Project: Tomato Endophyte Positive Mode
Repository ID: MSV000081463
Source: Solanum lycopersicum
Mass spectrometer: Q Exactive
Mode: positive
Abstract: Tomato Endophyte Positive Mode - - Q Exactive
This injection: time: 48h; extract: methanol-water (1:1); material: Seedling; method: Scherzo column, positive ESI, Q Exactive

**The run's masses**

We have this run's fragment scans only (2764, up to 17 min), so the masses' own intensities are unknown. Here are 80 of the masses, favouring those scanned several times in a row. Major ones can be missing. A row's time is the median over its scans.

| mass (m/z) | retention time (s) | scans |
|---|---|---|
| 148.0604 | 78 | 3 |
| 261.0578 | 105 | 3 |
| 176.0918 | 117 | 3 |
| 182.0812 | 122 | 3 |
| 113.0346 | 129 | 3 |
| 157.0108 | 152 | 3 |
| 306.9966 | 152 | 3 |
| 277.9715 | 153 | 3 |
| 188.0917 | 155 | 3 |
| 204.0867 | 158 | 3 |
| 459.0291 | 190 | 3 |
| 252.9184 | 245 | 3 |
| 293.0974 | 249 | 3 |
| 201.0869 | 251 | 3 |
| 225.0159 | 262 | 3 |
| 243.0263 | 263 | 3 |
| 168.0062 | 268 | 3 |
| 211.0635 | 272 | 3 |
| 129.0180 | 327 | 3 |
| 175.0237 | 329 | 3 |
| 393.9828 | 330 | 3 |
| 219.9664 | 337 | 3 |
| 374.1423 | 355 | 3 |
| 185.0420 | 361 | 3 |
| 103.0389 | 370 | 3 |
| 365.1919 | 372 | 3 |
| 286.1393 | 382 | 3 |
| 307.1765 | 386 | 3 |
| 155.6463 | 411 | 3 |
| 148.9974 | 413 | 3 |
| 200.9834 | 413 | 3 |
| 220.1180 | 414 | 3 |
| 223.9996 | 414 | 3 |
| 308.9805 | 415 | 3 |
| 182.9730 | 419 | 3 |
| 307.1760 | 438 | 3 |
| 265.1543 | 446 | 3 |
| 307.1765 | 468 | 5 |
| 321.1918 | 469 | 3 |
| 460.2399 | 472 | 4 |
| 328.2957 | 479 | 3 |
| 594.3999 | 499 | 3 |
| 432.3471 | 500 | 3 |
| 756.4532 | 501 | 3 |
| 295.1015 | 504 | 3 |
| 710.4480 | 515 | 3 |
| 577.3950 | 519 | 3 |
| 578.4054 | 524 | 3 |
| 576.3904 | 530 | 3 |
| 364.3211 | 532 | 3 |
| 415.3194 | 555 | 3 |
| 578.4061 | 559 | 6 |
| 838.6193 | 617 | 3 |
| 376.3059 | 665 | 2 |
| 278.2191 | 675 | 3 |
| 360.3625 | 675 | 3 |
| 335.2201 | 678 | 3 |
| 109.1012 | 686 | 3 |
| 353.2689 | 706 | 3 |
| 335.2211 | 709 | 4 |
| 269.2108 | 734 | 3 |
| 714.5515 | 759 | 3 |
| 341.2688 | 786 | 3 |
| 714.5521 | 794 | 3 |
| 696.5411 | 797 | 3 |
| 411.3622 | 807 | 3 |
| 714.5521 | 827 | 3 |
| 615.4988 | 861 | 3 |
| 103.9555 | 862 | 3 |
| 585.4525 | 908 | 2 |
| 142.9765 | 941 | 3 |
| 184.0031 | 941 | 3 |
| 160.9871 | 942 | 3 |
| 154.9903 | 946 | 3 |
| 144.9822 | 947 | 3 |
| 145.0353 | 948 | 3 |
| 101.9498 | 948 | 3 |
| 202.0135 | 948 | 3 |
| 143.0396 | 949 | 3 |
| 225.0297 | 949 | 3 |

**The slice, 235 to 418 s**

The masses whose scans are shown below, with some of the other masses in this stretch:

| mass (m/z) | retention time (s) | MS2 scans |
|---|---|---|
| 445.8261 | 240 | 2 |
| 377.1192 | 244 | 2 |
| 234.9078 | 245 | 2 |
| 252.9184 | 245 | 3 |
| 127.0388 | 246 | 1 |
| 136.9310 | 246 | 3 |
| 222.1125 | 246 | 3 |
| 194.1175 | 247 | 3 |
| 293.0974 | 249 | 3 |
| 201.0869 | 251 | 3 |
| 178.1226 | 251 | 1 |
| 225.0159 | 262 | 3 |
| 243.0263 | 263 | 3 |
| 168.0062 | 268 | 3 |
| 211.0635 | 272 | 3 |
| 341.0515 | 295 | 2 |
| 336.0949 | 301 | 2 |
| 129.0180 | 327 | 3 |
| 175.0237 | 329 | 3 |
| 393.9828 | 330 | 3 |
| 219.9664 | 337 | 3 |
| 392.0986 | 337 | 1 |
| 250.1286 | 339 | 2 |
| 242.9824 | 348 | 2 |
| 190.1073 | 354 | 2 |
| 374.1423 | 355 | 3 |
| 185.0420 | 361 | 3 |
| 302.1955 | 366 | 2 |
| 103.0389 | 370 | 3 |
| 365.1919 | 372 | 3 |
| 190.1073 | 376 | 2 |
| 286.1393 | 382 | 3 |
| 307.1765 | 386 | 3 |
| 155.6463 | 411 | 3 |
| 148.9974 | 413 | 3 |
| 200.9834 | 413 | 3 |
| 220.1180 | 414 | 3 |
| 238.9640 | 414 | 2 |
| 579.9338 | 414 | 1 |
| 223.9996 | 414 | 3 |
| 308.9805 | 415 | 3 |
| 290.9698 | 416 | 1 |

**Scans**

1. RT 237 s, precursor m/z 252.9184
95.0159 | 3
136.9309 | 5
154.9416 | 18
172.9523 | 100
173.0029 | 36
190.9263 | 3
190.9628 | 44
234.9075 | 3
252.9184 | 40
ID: Reads as inorganic or metal-containing ion.

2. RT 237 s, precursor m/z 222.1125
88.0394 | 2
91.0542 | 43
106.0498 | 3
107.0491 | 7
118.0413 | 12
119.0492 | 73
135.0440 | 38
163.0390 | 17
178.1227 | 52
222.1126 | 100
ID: Peaks explained: 178.1227 C11H16NO+, 119.0492 C8H7O+, 91.0542 C7H7+. Composition C12H16NO3+; not identified further.

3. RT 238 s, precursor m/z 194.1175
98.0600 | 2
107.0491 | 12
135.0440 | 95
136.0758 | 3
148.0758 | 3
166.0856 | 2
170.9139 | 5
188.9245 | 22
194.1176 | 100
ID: Peaks explained: 135.0440 C8H7O2+, 107.0491 C7H7O+. [M]+ of C11H16NO2; best candidate, uncertain: (4-carboxyphenyl)methyl-trimethylazanium, C[N+](C)(C)Cc1ccc(C(=O)O)cc1.
Ranked candidates for C11H16NO2 [M]+:
  (4-carboxyphenyl)methyl-trimethylazanium, C[N+](C)(C)Cc1ccc(C(=O)O)cc1, p=52%
  (3-carboxyphenyl)methyl-trimethylazanium, C[N+](C)(C)Cc1cccc(C(=O)O)c1, p=3%
  not listed, p=45%

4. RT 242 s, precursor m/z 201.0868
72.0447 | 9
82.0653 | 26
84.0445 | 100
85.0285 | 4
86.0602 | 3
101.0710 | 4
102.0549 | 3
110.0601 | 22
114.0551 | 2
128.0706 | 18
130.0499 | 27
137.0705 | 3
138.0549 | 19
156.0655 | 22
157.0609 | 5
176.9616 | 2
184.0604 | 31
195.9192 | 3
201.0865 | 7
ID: Assigned ions: 184.0604 C8H10NO4+, 156.0655 C7H10NO3+, 130.0499 C5H8NO3+, 110.0601 C6H8NO+, 84.0445 C4H6NO+, 82.0653 C5H8N+. Composition C8H13N2O4+; not identified further.

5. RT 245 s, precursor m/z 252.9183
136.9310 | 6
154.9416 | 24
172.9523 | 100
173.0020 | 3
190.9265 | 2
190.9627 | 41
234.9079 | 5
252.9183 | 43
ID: Reads as inorganic or metal-containing ion.

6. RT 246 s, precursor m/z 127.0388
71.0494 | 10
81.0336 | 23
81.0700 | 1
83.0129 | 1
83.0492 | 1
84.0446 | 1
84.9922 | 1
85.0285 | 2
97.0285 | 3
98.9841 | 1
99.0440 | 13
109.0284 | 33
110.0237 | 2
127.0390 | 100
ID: Assigned product ions: 109.0284 C6H5O2+, 99.0440 C5H7O2+, 81.0336 C5H5O+. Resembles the [M+H]+ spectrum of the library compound (Cc1cc(O)c(C)o1, m/z 113.0597); the precursor differs by +O -H2. So [M+H]+ of C6H6O3. Probably CH2 oxidized to a carbonyl; the site is not known. The scaffold is a hypothesis.

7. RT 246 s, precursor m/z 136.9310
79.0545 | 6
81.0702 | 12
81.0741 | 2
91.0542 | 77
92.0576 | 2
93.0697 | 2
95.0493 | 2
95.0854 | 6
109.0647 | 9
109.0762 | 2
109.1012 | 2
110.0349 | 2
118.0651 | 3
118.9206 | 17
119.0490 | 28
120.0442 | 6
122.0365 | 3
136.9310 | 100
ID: Mass differences fit H2O to 118.9206.

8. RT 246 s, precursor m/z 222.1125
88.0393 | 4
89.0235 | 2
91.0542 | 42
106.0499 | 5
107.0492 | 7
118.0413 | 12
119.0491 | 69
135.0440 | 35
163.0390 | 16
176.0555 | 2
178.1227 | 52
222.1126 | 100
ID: Assigned product ions: 178.1227 C11H16NO+, 119.0491 C8H7O+, 91.0542 C7H7+. Composition C12H16NO3+; not identified further.

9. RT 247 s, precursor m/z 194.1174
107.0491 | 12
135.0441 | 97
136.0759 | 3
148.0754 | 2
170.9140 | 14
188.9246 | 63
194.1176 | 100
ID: [M]+ of C11H16NO2; best candidate, uncertain: (4-carboxyphenyl)methyl-trimethylazanium, C[N+](C)(C)Cc1ccc(C(=O)O)cc1.
Ranked candidates for C11H16NO2 [M]+:
  (4-carboxyphenyl)methyl-trimethylazanium, C[N+](C)(C)Cc1ccc(C(=O)O)cc1, p=54%
  (3-carboxyphenyl)methyl-trimethylazanium, C[N+](C)(C)Cc1cccc(C(=O)O)c1, p=3%
  not listed, p=43%

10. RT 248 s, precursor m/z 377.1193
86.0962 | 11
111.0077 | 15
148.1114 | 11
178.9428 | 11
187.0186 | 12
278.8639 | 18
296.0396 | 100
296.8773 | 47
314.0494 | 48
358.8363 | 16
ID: Fragments with one fitting formula: 148.1114 C10H14N+, 111.0077 C5H3O3+, 86.0962 C5H12N+.

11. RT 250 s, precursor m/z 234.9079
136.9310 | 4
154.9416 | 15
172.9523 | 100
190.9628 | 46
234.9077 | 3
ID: Reads as inorganic or metal-containing ion.

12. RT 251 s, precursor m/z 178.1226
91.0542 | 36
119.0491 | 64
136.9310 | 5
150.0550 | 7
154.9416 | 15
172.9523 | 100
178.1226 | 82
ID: Fragments: 119.0491 C8H7O+, 91.0542 C7H7+. Tentative composition C11H16NO+.

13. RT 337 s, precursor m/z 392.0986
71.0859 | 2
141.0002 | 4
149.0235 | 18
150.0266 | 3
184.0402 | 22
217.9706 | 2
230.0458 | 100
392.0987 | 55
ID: Tentative formulas, best first: C19H22NO4S2+, score 0.31. Mass differences fit C6H10O5 to 230.0458.

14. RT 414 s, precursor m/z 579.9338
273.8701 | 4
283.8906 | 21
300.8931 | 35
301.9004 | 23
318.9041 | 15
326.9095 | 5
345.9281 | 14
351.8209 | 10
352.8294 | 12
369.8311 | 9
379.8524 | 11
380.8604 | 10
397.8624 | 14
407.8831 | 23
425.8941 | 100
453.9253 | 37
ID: Reads as inorganic or metal-containing ion.

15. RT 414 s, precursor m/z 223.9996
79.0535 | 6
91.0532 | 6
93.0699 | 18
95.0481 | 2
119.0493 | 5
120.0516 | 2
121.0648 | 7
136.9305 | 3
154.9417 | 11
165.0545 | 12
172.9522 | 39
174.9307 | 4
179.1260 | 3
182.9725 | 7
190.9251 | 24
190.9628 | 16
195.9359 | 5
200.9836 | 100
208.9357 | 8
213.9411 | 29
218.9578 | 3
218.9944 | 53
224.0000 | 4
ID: Not annotated.

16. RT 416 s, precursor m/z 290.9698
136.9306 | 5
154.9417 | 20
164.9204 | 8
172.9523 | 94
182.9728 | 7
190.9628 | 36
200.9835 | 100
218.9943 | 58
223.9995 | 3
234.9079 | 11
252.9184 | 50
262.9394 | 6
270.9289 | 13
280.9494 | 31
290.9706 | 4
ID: Reads as inorganic or metal-containing ion.

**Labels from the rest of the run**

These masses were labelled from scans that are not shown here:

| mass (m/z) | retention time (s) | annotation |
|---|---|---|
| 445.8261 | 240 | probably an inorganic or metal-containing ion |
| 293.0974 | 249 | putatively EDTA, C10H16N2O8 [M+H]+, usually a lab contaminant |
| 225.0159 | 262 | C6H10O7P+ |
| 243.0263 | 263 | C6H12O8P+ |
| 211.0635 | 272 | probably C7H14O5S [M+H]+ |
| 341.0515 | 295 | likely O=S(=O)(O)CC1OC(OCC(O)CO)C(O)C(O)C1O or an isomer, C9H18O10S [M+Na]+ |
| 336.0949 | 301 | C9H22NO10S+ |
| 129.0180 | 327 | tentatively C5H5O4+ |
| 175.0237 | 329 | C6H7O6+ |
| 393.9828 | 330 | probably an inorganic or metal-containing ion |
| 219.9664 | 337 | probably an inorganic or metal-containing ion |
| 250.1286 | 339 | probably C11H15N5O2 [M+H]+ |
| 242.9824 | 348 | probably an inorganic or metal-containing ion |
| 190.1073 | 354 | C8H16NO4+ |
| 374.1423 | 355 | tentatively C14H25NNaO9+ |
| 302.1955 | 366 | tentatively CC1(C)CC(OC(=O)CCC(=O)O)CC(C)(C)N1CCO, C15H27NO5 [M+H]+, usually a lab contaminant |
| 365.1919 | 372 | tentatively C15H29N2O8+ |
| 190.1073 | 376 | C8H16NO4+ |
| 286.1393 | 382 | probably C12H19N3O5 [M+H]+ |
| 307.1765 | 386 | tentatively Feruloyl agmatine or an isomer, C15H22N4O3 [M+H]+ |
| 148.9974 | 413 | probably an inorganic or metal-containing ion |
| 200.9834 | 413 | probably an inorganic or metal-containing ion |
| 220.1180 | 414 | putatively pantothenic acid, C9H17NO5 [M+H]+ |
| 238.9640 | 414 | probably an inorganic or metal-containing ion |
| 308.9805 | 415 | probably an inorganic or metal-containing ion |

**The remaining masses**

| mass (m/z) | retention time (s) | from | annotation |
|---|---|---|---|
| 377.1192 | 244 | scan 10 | unknown |
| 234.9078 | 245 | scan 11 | probably an inorganic or metal-containing ion |
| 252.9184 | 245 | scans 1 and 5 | probably an inorganic or metal-containing ion |
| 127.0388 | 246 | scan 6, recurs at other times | probably C6H6O3 [M+H]+ (perhaps background, or a peak's tail) |
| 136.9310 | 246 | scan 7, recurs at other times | unknown (perhaps background, or a peak's tail) |
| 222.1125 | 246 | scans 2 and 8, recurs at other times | C12H16NO3+ (perhaps background, or a peak's tail) |
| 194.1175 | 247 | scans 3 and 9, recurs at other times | tentatively (4-carboxyphenyl)methyl-trimethylazanium, C11H16NO2 [M]+, usually a lab contaminant (perhaps background, or a peak's tail) |
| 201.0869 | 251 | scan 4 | C8H13N2O4+ |
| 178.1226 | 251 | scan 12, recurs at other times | tentatively C11H16NO+ (perhaps background, or a peak's tail) |
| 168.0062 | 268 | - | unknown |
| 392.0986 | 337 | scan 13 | unknown |
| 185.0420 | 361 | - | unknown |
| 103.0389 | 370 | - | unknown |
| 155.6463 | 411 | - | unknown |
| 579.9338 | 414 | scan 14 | probably an inorganic or metal-containing ion |
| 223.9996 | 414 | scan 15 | unknown |
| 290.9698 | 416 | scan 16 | probably an inorganic or metal-containing ion |